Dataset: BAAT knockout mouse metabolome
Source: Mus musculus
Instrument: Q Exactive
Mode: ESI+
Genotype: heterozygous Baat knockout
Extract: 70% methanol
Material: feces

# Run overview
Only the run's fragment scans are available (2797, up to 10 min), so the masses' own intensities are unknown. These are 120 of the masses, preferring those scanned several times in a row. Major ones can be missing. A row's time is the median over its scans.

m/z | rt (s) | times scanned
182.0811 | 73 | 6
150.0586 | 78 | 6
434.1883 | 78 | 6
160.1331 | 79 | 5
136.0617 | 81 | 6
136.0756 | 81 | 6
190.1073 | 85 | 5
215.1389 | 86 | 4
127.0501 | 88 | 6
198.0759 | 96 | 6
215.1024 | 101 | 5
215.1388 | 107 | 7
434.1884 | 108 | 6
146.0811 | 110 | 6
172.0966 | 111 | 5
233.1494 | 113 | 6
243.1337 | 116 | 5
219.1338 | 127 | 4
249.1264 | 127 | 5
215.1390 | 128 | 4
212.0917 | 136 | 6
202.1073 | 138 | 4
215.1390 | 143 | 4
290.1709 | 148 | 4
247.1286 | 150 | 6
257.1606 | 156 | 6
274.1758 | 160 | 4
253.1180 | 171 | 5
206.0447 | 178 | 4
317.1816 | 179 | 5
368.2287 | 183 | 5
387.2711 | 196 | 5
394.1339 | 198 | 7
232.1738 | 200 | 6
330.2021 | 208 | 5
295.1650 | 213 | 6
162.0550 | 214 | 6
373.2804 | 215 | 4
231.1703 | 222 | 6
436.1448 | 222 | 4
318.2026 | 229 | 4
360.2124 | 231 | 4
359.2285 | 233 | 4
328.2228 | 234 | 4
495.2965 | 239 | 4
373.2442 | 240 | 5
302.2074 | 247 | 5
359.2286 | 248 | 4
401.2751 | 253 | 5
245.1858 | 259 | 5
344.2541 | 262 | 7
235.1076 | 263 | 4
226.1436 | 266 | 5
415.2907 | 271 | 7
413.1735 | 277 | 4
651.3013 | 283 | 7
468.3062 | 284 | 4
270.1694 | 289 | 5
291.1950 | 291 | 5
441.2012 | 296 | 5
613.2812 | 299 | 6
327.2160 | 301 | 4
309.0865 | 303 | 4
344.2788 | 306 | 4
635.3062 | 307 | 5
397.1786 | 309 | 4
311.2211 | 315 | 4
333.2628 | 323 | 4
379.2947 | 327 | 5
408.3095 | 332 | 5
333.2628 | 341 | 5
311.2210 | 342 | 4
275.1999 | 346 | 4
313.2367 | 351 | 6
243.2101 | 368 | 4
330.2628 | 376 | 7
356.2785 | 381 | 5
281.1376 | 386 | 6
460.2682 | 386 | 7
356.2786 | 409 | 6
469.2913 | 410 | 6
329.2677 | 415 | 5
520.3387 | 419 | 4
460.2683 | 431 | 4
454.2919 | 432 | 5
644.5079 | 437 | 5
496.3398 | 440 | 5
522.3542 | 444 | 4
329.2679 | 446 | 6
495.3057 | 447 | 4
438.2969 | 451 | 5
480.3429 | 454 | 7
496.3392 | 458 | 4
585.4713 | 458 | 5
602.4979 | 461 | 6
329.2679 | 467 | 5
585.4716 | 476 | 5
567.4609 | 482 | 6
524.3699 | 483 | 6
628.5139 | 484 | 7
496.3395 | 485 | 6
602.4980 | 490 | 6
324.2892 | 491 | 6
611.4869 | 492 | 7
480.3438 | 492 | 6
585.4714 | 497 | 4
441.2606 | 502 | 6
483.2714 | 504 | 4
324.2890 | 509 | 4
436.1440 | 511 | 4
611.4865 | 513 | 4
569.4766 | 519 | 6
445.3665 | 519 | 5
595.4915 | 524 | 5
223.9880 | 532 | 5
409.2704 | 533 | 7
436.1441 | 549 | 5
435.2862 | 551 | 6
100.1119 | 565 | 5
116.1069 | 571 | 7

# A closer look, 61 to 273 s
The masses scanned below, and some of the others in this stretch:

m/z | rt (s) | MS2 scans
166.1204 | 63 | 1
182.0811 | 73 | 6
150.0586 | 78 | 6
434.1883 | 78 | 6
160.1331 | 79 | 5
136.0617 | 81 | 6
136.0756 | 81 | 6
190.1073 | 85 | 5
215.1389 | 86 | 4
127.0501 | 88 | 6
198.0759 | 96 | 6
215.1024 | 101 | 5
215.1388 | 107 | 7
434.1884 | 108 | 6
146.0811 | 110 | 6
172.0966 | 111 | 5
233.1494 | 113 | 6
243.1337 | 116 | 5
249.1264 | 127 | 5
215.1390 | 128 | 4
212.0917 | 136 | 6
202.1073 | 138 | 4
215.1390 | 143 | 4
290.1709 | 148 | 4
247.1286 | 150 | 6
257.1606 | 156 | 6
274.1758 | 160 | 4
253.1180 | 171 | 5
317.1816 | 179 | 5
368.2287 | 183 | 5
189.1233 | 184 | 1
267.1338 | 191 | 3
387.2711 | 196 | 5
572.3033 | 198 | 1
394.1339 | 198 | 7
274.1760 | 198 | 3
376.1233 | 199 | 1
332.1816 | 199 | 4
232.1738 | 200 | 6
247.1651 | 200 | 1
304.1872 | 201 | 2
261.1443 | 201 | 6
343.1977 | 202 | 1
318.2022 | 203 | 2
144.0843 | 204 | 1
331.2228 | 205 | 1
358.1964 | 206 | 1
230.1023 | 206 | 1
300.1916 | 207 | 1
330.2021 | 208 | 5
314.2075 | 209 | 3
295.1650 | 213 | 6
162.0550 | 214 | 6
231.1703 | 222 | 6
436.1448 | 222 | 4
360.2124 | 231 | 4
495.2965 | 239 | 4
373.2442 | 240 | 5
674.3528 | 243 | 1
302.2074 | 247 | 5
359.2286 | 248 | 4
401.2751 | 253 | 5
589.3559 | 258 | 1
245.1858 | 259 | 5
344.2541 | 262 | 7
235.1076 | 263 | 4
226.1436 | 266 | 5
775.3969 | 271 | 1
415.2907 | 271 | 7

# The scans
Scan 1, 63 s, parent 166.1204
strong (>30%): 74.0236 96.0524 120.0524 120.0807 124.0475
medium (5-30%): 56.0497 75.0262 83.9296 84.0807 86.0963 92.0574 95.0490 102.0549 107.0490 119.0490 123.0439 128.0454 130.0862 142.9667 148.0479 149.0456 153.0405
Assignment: Low-mass fragments fit 120.0807 C8H10N+, 86.0963 C5H12N+, 84.0807 C5H10N+, 56.0497 C3H6N+.

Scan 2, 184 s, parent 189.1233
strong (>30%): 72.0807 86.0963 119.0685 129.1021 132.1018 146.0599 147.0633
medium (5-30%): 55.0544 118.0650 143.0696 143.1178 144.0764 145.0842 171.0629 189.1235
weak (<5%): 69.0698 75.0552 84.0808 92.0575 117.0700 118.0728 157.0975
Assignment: Tentatively Gly-Ile, CCC(C)C(NC(=O)CN)C(=O)O or a related isomer (C8H16N2O3, [M+H]+). Confidence 0.57. Likely class: Carboxylic acids and derivatives.
Peak assignments:
m/z 55.0544 C4H7+
m/z 72.0807 C4H10N+
m/z 84.0808 C5H10N+
m/z 86.0963 C5H12N+
m/z 118.0650 C8H8N+
m/z 129.1021 C6H13N2O+
m/z 132.1018 C6H14NO2+
m/z 143.0696 C7H11O3+
m/z 143.1178 C7H15N2O+
m/z 189.1235 C8H17N2O3+ precursor

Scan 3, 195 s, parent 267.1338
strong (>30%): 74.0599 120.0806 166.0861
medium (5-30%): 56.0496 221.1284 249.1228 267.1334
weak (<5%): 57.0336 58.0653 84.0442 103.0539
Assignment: [M+H]+, C13H18N2O4, CC(O)C(N)C(=O)NC(Cc1ccccc1)C(=O)O, H-Thr-Phe-OH [level 2].
Peak assignments:
m/z 56.0496 C3H6N+
m/z 57.0336 C3H5O+
m/z 58.0653 C3H8N+
m/z 74.0599 C3H8NO+
m/z 84.0442 C4H6NO+
m/z 120.0806 C8H10N+ phenylalanine immonium
m/z 166.0861 C9H12NO2+
m/z 221.1284 C12H17N2O2+
m/z 249.1228 C13H17N2O3+
m/z 267.1334 C13H19N2O4+ precursor

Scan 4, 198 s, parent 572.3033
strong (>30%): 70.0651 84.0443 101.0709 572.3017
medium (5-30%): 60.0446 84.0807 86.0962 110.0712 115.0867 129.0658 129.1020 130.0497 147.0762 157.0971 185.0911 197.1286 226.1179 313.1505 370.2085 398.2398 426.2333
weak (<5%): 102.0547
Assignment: C24H42N7O9+; most likely C24H41N7O9 as [M+H]+. No structure assigned. Confidence 0.97.
Peak assignments:
m/z 60.0446 C2H6NO+
m/z 70.0651 C4H8N+
m/z 84.0443 C4H6NO+
m/z 84.0807 C5H10N+
m/z 86.0962 C5H12N+
m/z 101.0709 C4H9N2O+
m/z 102.0547 C4H8NO2+
m/z 110.0712 C5H8N3+
m/z 115.0867 C5H11N2O+
m/z 129.0658 C5H9N2O2+
m/z 129.1020 C6H13N2O+
m/z 130.0497 C5H8NO3+
m/z 147.0762 C5H11N2O3+
m/z 157.0971 C7H13N2O2+
m/z 185.0911 C8H13N2O3+
m/z 197.1286 C10H17N2O2+
m/z 226.1179 C10H16N3O3+
m/z 313.1505 C13H21N4O5+
m/z 370.2085 C16H28N5O5+
m/z 398.2398 C18H32N5O5+
m/z 426.2333 C19H32N5O6+
m/z 572.3017 C24H42N7O9+ precursor

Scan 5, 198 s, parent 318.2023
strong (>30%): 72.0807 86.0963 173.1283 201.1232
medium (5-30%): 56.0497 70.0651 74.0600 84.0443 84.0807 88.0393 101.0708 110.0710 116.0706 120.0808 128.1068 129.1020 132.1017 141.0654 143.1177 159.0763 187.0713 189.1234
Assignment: C14H28N3O5+; most likely C14H27N3O5 as [M+H]+. No structure assigned. Confidence 0.97.
Chance of each structure for C14H27N3O5 [M+H]+:
Val-Thr-Val, CC(C)C(N)C(=O)NC(C(=O)NC(C(=O)O)C(C)C)C(C)O, p=0.26
not listed, p=0.74
Peak assignments:
m/z 56.0497 C3H6N+
m/z 70.0651 C4H8N+
m/z 72.0807 C4H10N+
m/z 74.0600 C3H8NO+
m/z 84.0443 C4H6NO+
m/z 84.0807 C5H10N+
m/z 86.0963 C5H12N+
m/z 88.0393 C3H6NO2+
m/z 101.0708 C4H9N2O+
m/z 110.0710 C5H8N3+
m/z 116.0706 C5H10NO2+
m/z 120.0808 C8H10N+
m/z 128.1068 C7H14NO+
m/z 129.1020 C6H13N2O+
m/z 132.1017 C6H14NO2+
m/z 141.0654 C6H9N2O2+
m/z 143.1177 C7H15N2O+
m/z 159.0763 C6H11N2O3+
m/z 173.1283 C8H17N2O2+
m/z 187.0713 C7H11N2O4+
m/z 189.1234 C8H17N2O3+
m/z 201.1232 C9H17N2O3+

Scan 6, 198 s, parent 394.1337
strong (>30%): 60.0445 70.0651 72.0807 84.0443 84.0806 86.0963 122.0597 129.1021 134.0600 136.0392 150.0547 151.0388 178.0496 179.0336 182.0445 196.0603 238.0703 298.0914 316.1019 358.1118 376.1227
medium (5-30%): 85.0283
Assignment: Ion formula C15H24NO11+; adduct and structure open. Confidence 1.00.
Peak assignments:
m/z 60.0445 C2H6NO+
m/z 70.0651 C4H8N+
m/z 72.0807 C4H10N+
m/z 84.0443 C4H6NO+
m/z 84.0806 C5H10N+
m/z 85.0283 C4H5O2+
m/z 86.0963 C5H12N+
m/z 122.0597 C7H8NO+
m/z 134.0600 C8H8NO+
m/z 136.0392 C7H6NO2+
m/z 150.0547 C8H8NO2+
m/z 151.0388 C8H7O3+
m/z 178.0496 C9H8NO3+
m/z 179.0336 C9H7O4+
m/z 182.0445 C8H8NO4+
m/z 196.0603 C9H10NO4+
m/z 298.0914 C13H16NO7+
m/z 316.1019 C13H18NO8+
m/z 358.1118 C15H20NO9+
m/z 376.1227 C15H22NO10+

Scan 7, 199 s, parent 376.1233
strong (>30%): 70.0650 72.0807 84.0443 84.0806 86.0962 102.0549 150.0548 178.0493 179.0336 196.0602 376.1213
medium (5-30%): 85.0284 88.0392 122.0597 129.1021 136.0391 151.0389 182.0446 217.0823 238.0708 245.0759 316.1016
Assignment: Ion formula C15H22NO10+; adduct and structure open. Confidence 0.97.
Peak assignments:
m/z 70.0650 C4H8N+
m/z 72.0807 C4H10N+
m/z 84.0443 C4H6NO+
m/z 84.0806 C5H10N+
m/z 85.0284 C4H5O2+
m/z 86.0962 C5H12N+
m/z 88.0392 C3H6NO2+
m/z 102.0549 C4H8NO2+
m/z 122.0597 C7H8NO+
m/z 136.0391 C7H6NO2+
m/z 150.0548 C8H8NO2+
m/z 151.0389 C8H7O3+
m/z 178.0493 C9H8NO3+
m/z 179.0336 C9H7O4+
m/z 182.0446 C8H8NO4+
m/z 196.0602 C9H10NO4+
m/z 238.0708 C11H12NO5+
m/z 316.1016 C13H18NO8+
m/z 376.1213 C15H22NO10+ precursor

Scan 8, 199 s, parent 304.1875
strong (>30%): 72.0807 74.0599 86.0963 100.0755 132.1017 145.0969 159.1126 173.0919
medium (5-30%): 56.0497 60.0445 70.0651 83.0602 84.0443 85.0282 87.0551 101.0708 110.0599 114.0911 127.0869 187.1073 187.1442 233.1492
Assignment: C13H26N3O5+; most likely C13H25N3O5 as [M+H]+. No structure assigned. Confidence 0.99. Likely class: Polypeptides.
Chance of each structure for C13H25N3O5 [M+H]+:
Thr-Ala-Ile, CCC(C)C(NC(=O)C(C)NC(=O)C(N)C(C)O)C(=O)O, p=0.26
Thr-Ala-Leu, CC(C)CC(NC(=O)C(C)NC(=O)C(N)C(C)O)C(=O)O, p=0.09
not listed, p=0.65
Peak assignments:
m/z 56.0497 C3H6N+
m/z 60.0445 C2H6NO+
m/z 70.0651 C4H8N+
m/z 72.0807 C4H10N+
m/z 74.0599 C3H8NO+
m/z 83.0602 C4H7N2+
m/z 84.0443 C4H6NO+
m/z 85.0282 C4H5O2+
m/z 86.0963 C5H12N+
m/z 87.0551 C3H7N2O+
m/z 100.0755 C5H10NO+
m/z 101.0708 C4H9N2O+
m/z 110.0599 C6H8NO+
m/z 114.0911 C6H12NO+
m/z 127.0869 C6H11N2O+
m/z 132.1017 C6H14NO2+
m/z 145.0969 C6H13N2O2+
m/z 159.1126 C7H15N2O2+
m/z 173.0919 C7H13N2O3+
m/z 187.1073 C8H15N2O3+
m/z 187.1442 C9H19N2O2+
m/z 233.1492 C10H21N2O4+

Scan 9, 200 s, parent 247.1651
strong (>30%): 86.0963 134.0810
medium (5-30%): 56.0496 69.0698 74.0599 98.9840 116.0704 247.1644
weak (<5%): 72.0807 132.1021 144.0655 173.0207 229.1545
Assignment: C11H23N2O4+; most likely C11H22N2O4 as [M+H]+. No structure assigned. Confidence 0.99.
Chance of each structure for C11H22N2O4 [M+H]+:
CCC(C)C(N)C(=O)NC(C(=O)OC)C(C)O (in silico), p=0.10
not listed, p=0.90
Peak assignments:
m/z 56.0496 C3H6N+
m/z 69.0698 C5H9+
m/z 74.0599 C3H8NO+
m/z 86.0963 C5H12N+
m/z 116.0704 C5H10NO2+
m/z 134.0810 C5H12NO3+
m/z 229.1545 C11H21N2O3+
m/z 247.1644 C11H23N2O4+ precursor

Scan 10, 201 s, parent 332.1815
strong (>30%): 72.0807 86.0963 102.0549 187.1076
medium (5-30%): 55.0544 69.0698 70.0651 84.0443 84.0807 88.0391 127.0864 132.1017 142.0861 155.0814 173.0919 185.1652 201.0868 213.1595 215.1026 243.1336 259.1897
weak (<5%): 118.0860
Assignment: C14H26N3O6+; most likely C14H25N3O6 as [M+H]+. No structure assigned. Confidence 0.99.
Peak assignments:
m/z 55.0544 C4H7+
m/z 69.0698 C5H9+
m/z 70.0651 C4H8N+
m/z 72.0807 C4H10N+
m/z 84.0443 C4H6NO+
m/z 84.0807 C5H10N+
m/z 86.0963 C5H12N+
m/z 88.0391 C3H6NO2+
m/z 102.0549 C4H8NO2+
m/z 118.0860 C5H12NO2+
m/z 127.0864 C6H11N2O+
m/z 132.1017 C6H14NO2+
m/z 142.0861 C7H12NO2+
m/z 155.0814 C7H11N2O2+
m/z 173.0919 C7H13N2O3+
m/z 185.1652 C10H21N2O+
m/z 187.1076 C8H15N2O3+
m/z 201.0868 C8H13N2O4+
m/z 213.1595 C11H21N2O2+
m/z 215.1026 C9H15N2O4+
m/z 243.1336 C11H19N2O4+

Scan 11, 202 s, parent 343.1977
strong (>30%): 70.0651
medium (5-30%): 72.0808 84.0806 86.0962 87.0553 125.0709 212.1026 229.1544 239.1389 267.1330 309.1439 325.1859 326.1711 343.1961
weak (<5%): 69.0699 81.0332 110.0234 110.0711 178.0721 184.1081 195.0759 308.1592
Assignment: C15H27N4O5+; most likely C15H26N4O5 as [M+H]+. No structure assigned. Confidence 0.94.
Chance of each structure for C15H26N4O5 [M+H]+:
Asn-Ile-Pro, CCC(C)C(NC(=O)C(N)CC(N)=O)C(=O)N1CCCC1C(=O)O, p=0.12
Asn-Leu-Pro, CC(C)CC(NC(=O)C(N)CC(N)=O)C(=O)N1CCCC1C(=O)O, p=0.05
not listed, p=0.83
Peak assignments:
m/z 70.0651 C4H8N+
m/z 72.0808 C4H10N+
m/z 84.0806 C5H10N+
m/z 86.0962 C5H12N+
m/z 87.0553 C3H7N2O+
m/z 125.0709 C6H9N2O+
m/z 184.1081 C8H14N3O2+
m/z 212.1026 C9H14N3O3+
m/z 229.1544 C11H21N2O3+
m/z 239.1389 C12H19N2O3+
m/z 267.1330 C13H19N2O4+
m/z 325.1859 C15H25N4O4+
m/z 326.1711 C15H24N3O5+
m/z 343.1961 C15H27N4O5+ precursor

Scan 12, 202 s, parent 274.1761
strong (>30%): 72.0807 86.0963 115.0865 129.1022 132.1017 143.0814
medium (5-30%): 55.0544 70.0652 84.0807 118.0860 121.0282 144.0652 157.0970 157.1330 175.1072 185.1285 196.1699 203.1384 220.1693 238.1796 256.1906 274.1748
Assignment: C12H24N3O4+; most likely C12H23N3O4 as [M+H]+. No structure assigned. Confidence 0.96.
Chance of each structure for C12H23N3O4 [M+H]+:
Ala-Ala-Ile, CCC(C)C(NC(=O)C(C)NC(=O)C(C)N)C(=O)O, p=0.12
Gly-Val-Val, CC(C)C(NC(=O)C(NC(=O)CN)C(C)C)C(=O)O, p=0.12
not listed, p=0.76
Peak assignments:
m/z 55.0544 C4H7+
m/z 70.0652 C4H8N+
m/z 72.0807 C4H10N+
m/z 84.0807 C5H10N+
m/z 86.0963 C5H12N+
m/z 115.0865 C5H11N2O+
m/z 118.0860 C5H12NO2+
m/z 121.0282 C7H5O2+
m/z 129.1022 C6H13N2O+
m/z 132.1017 C6H14NO2+
m/z 143.0814 C6H11N2O2+
m/z 144.0652 C6H10NO3+
m/z 157.0970 C7H13N2O2+
m/z 157.1330 C8H17N2O+
m/z 175.1072 C7H15N2O3+
m/z 185.1285 C9H17N2O2+
m/z 203.1384 C9H19N2O3+
m/z 274.1748 C12H24N3O4+ precursor

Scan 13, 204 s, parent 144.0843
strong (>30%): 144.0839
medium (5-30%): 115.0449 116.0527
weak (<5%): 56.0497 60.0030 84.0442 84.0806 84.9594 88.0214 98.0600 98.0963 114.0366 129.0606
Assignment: Ion formula C7H14NS+; adduct and structure open. Confidence 0.96.
Chance of each structure:
2-sec-Butyl-4,5-dihydrothiazole, CCC(C)C1=NCCS1 as [M+H]+, p=0.26
3,3-diethyl-2H-1,3-thiazol-3-ium, CC[N+]1(CC)C=CSC1 as [M]+, p=0.07
3-ethyl-4,5-dimethyl-2H-1,3-thiazole, CCN1CSC(C)=C1C as [M+H]+, p=0.07
CCC1=[N+](CC)CCS1 as [M]+ (in silico), p=0.05
not listed, p=0.55
Peak assignments:
m/z 84.0806 C5H10N+
m/z 88.0214 C3H6NS+
m/z 98.0963 C6H12N+
m/z 114.0366 C5H8NS+
m/z 116.0527 C5H10NS+
m/z 144.0839 C7H14NS+ precursor

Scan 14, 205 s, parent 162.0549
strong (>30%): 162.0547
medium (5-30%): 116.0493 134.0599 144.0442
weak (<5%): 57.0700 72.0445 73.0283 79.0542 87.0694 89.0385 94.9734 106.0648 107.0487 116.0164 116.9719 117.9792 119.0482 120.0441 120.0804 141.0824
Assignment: C9H8NO2+; most likely C9H7NO2 as [M+H]+. No structure assigned. Confidence 0.95. Likely class: Quinolines and derivatives.
Chance of each structure for C9H7NO2 [M+H]+:
Quinoline-4,8-diol, Oc1ccnc2c(O)cccc12, p=0.06
quinoline-2,6-diol, Oc1ccc2nc(O)ccc2c1, p=0.05
1,5-isoquinolinediol, O=c1[nH]ccc2c(O)cccc12, p=0.04
4,6-Dihydroxyquinoline, O=c1cc[nH]c2ccc(O)cc12, p=0.04
not listed, p=0.81
Peak assignments:
m/z 73.0283 C3H5O2+
m/z 79.0542 C6H7+
m/z 89.0385 C7H5+
m/z 106.0648 C7H8N+
m/z 107.0487 C7H7O+
m/z 116.0493 C8H6N+
m/z 120.0441 C7H6NO+
m/z 134.0599 C8H8NO+
m/z 144.0442 C9H6NO+
m/z 162.0547 C9H8NO2+ precursor

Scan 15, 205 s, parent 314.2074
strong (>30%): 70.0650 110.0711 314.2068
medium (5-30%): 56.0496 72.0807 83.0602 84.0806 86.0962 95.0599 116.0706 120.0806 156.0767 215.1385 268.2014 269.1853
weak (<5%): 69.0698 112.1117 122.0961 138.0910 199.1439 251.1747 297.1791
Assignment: Best ion formula, uncertain: C15H28N3O4+. Confidence 0.57.
Peak assignments:
m/z 56.0496 C3H6N+
m/z 69.0698 C5H9+
m/z 70.0650 C4H8N+
m/z 72.0807 C4H10N+
m/z 83.0602 C4H7N2+
m/z 84.0806 C5H10N+
m/z 86.0962 C5H12N+
m/z 95.0599 C5H7N2+
m/z 110.0711 C5H8N3+
m/z 112.1117 C7H14N+
m/z 116.0706 C5H10NO2+
m/z 120.0806 C8H10N+
m/z 122.0961 C8H12N+
m/z 138.0910 C8H12NO+
m/z 156.0767 C6H10N3O2+
m/z 199.1439 C10H19N2O2+
m/z 215.1385 C10H19N2O3+
m/z 251.1747 C14H23N2O2+
m/z 268.2014 C14H26N3O2+
m/z 269.1853 C14H25N2O3+
m/z 297.1791 C15H25N2O4+
m/z 314.2068 C15H28N3O4+ precursor

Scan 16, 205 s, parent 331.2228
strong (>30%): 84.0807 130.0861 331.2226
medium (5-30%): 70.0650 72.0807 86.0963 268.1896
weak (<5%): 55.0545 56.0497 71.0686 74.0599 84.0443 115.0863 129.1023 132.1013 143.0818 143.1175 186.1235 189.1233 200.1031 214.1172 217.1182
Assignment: C16H31N2O5+; most likely C16H30N2O5 as [M+H]+. No structure assigned. Confidence 0.94.
Chance of each structure for C16H30N2O5 [M+H]+:
NC(CCCCNC(=O)CCCCCCCCC(=O)O)C(=O)O (in silico), p=0.12
NCCCCC(NC(=O)CCCCCCCCC(=O)O)C(=O)O (in silico), p=0.07
not listed, p=0.81
Peak assignments:
m/z 56.0497 C3H6N+
m/z 70.0650 C4H8N+
m/z 72.0807 C4H10N+
m/z 84.0807 C5H10N+
m/z 86.0963 C5H12N+
m/z 130.0861 C6H12NO2+
m/z 143.1175 C7H15N2O+
m/z 217.1182 C9H17N2O4+
m/z 268.1896 C15H26NO3+
m/z 331.2226 C16H31N2O5+ precursor

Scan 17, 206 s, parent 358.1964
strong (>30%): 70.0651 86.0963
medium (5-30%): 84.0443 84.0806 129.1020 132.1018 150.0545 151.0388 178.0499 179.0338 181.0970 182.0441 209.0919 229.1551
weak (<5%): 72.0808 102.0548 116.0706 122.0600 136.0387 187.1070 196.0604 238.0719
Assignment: C16H28N3O6+; most likely C16H27N3O6 as [M+H]+. No structure assigned. Confidence 0.98.
Chance of each structure for C16H27N3O6 [M+H]+:
Glu-Pro-Ile, CCC(C)C(NC(=O)C1CCCN1C(=O)C(N)CCC(=O)O)C(=O)O, p=0.15
Glu-Pro-Leu, CC(C)CC(NC(=O)C1CCCN1C(=O)C(N)CCC(=O)O)C(=O)O, p=0.08
Glu-Ile-Pro, CCC(C)C(NC(=O)C(N)CCC(=O)O)C(=O)N1CCCC1C(=O)O, p=0.06
not listed, p=0.71
Peak assignments:
m/z 70.0651 C4H8N+
m/z 72.0808 C4H10N+
m/z 84.0443 C4H6NO+
m/z 84.0806 C5H10N+
m/z 86.0963 C5H12N+
m/z 122.0600 C7H8NO+
m/z 129.1020 C6H13N2O+
m/z 132.1018 C6H14NO2+
m/z 136.0387 C7H6NO2+
m/z 150.0545 C8H8NO2+
m/z 151.0388 C8H7O3+
m/z 178.0499 C9H8NO3+
m/z 179.0338 C9H7O4+
m/z 181.0970 C9H13N2O2+
m/z 182.0441 C8H8NO4+
m/z 196.0604 C9H10NO4+
m/z 209.0919 C10H13N2O3+
m/z 229.1551 C11H21N2O3+

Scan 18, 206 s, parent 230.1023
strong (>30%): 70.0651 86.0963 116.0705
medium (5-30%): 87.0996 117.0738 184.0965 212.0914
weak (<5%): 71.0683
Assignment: C10H16NO5+; most likely C10H15NO5 as [M+H]+. No structure assigned. Confidence 0.99. Likely class: Carboxylic acids and derivatives.
Chance of each structure for C10H15NO5 [M+H]+:
1-(4-carboxybutanoyl)pyrrolidine-2-carboxylic acid, O=C(O)CCCC(=O)N1CCCC1C(=O)O, p=0.16
CC(CC(=O)O)C(=O)N1CCCC1C(=O)O, p=0.16
1-[(3R)-3-carboxybutanoyl]pyrrolidine-2-carboxylic acid, CC(CC(=O)N1CCCC1C(=O)O)C(=O)O, p=0.16
not listed, p=0.52
Peak assignments:
m/z 70.0651 C4H8N+
m/z 86.0963 C5H12N+
m/z 116.0705 C5H10NO2+
m/z 184.0965 C9H14NO3+
m/z 212.0914 C10H14NO4+

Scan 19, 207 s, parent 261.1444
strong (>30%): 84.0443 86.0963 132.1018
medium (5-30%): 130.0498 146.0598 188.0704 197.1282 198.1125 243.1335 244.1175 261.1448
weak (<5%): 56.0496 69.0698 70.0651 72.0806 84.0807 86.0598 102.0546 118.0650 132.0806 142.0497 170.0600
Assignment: gamma-Glutamylleucine, C11H20N2O5, [M+H]+, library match (level 2). SMILES CC(C)CC(N=C(O)CCC(N)C(=O)O)C(=O)O No standard was run, so an isomer is possible. Belongs to Carboxylic acids and derivatives.
Peak assignments:
m/z 56.0496 C3H6N+
m/z 84.0443 C4H6NO+
m/z 86.0598 C4H8NO+
m/z 86.0963 C5H12N+
m/z 102.0546 C4H8NO2+
m/z 130.0498 C5H8NO3+
m/z 132.1018 C6H14NO2+
m/z 142.0497 C6H8NO3+
m/z 198.1125 C10H16NO3+
m/z 243.1335 C11H19N2O4+
m/z 244.1175 C11H18NO5+
m/z 261.1448 C11H21N2O5+ precursor

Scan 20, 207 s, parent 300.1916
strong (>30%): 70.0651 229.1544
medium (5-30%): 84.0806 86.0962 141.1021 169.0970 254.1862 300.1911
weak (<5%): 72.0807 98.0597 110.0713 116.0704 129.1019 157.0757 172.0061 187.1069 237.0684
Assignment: Elutes with scan 5, and together they fit one molecule, C14H27N3O5, as [M+H]+ there and [M+H-H2O]+ here. So this ion is probably C14H26N3O4+.
Peak assignments:
m/z 70.0651 C4H8N+
m/z 86.0962 C5H12N+
m/z 98.0597 C5H8NO+
m/z 116.0704 C5H10NO2+
m/z 141.1021 C7H13N2O+
m/z 169.0970 C8H13N2O2+
m/z 187.1069 C8H15N2O3+
m/z 229.1544 C11H21N2O3+
m/z 300.1911 C14H26N3O4+ precursor

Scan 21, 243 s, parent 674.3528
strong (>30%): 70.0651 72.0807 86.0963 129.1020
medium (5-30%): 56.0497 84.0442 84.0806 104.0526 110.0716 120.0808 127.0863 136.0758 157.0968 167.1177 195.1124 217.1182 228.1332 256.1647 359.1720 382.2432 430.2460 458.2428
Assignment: Low-mass fragments fit 167.1177 C9H15N2O+, 157.0968 C7H13N2O2+, 136.0758 C8H10NO+, 129.1020 C6H13N2O+, 127.0863 C6H11N2O+, 120.0808 C8H10N+, 86.0963 C5H12N+, 84.0806 C5H10N+, 84.0442 C4H6NO+, 72.0807 C4H10N+, 70.0651 C4H8N+, 56.0497 C3H6N+.

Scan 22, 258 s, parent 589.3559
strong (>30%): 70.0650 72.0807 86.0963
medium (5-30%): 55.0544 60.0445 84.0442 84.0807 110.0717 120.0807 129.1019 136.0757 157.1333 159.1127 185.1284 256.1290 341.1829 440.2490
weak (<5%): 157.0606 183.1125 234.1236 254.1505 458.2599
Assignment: Low-mass fragments fit 159.1127 C7H15N2O2+, 157.1333 C8H17N2O+, 136.0757 C8H10NO+, 129.1019 C6H13N2O+, 120.0807 C8H10N+, 86.0963 C5H12N+, 84.0807 C5H10N+, 84.0442 C4H6NO+, 72.0807 C4H10N+, 70.0650 C4H8N+, 60.0445 C2H6NO+, 55.0544 C4H7+.

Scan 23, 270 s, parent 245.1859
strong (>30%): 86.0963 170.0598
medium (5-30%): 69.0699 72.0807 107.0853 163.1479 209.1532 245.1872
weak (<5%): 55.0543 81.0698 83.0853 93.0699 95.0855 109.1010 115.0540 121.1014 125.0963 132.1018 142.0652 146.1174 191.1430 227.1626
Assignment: Tentatively H-Leu-Ile-OH, CCC(C)C(NC(=O)C(N)CC(C)C)C(=O)O or a related isomer (C12H24N2O3, [M+H]+). Confidence 0.55. Likely class: Carboxylic acids and derivatives.
Peak assignments:
m/z 69.0699 C5H9+
m/z 72.0807 C4H10N+
m/z 86.0963 C5H12N+
m/z 93.0699 C7H9+
m/z 107.0853 C8H11+
m/z 121.1014 C9H13+
m/z 146.1174 C7H16NO2+
m/z 245.1872 C12H25N2O3+ precursor

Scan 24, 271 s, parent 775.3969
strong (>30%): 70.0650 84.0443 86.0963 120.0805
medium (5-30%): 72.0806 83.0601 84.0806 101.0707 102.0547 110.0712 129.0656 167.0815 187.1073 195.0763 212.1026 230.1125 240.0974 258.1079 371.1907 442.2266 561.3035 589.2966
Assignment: C36H55N8O11+; most likely C36H54N8O11 as [M+H]+. No structure assigned. Confidence 0.89. Likely class: Polypeptides.
Chance of each structure for C36H54N8O11 [M+H]+:
CC(C)CC(NC(=O)C(CCC(=O)O)NC(=O)C(N)CCC(N)=O)C(=O)NC(C)C(=O)NC(Cc1ccccc1)C(=O)N1CCCC1C(=O)NC(C)C(=O)O (in silico), p=0.11
not listed, p=0.89
Peak assignments:
m/z 70.0650 C4H8N+
m/z 72.0806 C4H10N+
m/z 83.0601 C4H7N2+
m/z 84.0443 C4H6NO+
m/z 84.0806 C5H10N+
m/z 86.0963 C5H12N+
m/z 101.0707 C4H9N2O+
m/z 102.0547 C4H8NO2+
m/z 110.0712 C5H8N3+
m/z 120.0805 C8H10N+
m/z 129.0656 C5H9N2O2+
m/z 167.0815 C8H11N2O2+
m/z 187.1073 C8H15N2O3+
m/z 195.0763 C9H11N2O3+
m/z 212.1026 C9H14N3O3+
m/z 230.1125 C9H16N3O4+
m/z 240.0974 C10H14N3O4+
m/z 258.1079 C10H16N3O5+
m/z 589.2966 C28H41N6O8+

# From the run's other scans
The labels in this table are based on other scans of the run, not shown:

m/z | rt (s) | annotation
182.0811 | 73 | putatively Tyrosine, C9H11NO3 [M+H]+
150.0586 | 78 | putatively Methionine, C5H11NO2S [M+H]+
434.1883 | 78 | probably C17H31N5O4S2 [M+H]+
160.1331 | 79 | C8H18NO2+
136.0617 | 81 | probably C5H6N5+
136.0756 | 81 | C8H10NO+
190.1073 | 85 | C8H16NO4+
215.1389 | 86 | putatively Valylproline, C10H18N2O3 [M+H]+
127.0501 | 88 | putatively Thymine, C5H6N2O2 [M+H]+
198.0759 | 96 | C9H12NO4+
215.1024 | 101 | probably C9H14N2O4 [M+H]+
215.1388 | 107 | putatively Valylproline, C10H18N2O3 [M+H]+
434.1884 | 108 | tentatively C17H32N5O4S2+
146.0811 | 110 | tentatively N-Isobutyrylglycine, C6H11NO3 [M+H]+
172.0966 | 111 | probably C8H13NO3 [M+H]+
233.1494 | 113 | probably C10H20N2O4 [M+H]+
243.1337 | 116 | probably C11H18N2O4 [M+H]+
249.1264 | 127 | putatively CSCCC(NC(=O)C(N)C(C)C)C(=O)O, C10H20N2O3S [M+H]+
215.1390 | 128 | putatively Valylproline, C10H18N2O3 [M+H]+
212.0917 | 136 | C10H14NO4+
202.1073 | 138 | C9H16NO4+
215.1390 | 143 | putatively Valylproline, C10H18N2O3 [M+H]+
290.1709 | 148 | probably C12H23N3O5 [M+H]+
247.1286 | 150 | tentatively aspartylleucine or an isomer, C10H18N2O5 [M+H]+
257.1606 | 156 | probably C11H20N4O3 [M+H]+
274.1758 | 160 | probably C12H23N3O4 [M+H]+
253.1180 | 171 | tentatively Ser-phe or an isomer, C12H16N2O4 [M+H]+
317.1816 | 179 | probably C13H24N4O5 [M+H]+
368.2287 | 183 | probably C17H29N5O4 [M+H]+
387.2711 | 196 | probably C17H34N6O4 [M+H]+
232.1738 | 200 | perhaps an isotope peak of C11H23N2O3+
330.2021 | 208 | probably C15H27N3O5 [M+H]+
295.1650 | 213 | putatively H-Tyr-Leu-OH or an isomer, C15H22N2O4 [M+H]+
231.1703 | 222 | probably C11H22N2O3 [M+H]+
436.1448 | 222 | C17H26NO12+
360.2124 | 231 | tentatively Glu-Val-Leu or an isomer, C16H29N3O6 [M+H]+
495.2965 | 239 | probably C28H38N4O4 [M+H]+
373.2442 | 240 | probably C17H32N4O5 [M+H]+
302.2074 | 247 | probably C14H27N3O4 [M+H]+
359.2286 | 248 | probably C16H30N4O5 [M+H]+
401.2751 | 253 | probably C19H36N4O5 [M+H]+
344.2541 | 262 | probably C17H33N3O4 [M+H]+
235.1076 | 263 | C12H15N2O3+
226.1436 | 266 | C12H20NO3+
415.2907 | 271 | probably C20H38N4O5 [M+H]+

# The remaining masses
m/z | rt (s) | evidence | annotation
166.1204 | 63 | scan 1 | unknown
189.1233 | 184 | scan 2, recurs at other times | tentatively Gly-Ile or an isomer, C8H16N2O3 [M+H]+ (perhaps background, or a peak's tail)
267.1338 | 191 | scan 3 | putatively H-Thr-Phe-OH, C13H18N2O4 [M+H]+
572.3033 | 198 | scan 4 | probably C24H41N7O9 [M+H]+
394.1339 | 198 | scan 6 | C15H24NO11+
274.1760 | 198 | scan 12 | probably C12H23N3O4 [M+H]+
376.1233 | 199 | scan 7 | C15H22NO10+
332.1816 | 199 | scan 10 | probably C14H25N3O6 [M+H]+
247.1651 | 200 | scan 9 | probably C11H22N2O4 [M+H]+
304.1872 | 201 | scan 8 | probably C13H25N3O5 [M+H]+
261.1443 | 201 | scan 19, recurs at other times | putatively gamma-Glutamylleucine or an isomer, C11H20N2O5 [M+H]+ (perhaps background, or a peak's tail)
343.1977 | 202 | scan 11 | probably C15H26N4O5 [M+H]+
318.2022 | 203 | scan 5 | probably C14H27N3O5 [M+H]+
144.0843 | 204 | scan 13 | C7H14NS+
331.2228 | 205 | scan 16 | probably C16H30N2O5 [M+H]+
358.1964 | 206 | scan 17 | probably C16H27N3O6 [M+H]+
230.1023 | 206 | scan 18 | probably C10H15NO5 [M+H]+
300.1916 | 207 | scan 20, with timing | probably [M+H-H2O]+ of the molecule that gives 318.2022 (C14H27N3O5)
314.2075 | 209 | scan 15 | tentatively C15H28N3O4+
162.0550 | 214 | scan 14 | probably C9H7NO2 [M+H]+
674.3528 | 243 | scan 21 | unknown
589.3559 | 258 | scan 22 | unknown
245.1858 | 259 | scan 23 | tentatively H-Leu-Ile-OH or an isomer, C12H24N2O3 [M+H]+
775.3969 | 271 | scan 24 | probably C36H54N8O11 [M+H]+

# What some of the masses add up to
- At 203 s, 2 masses probably come from one molecule, C14H27N3O5: 318.2022 [M+H]+ and 300.1916 [M+H-H2O]+.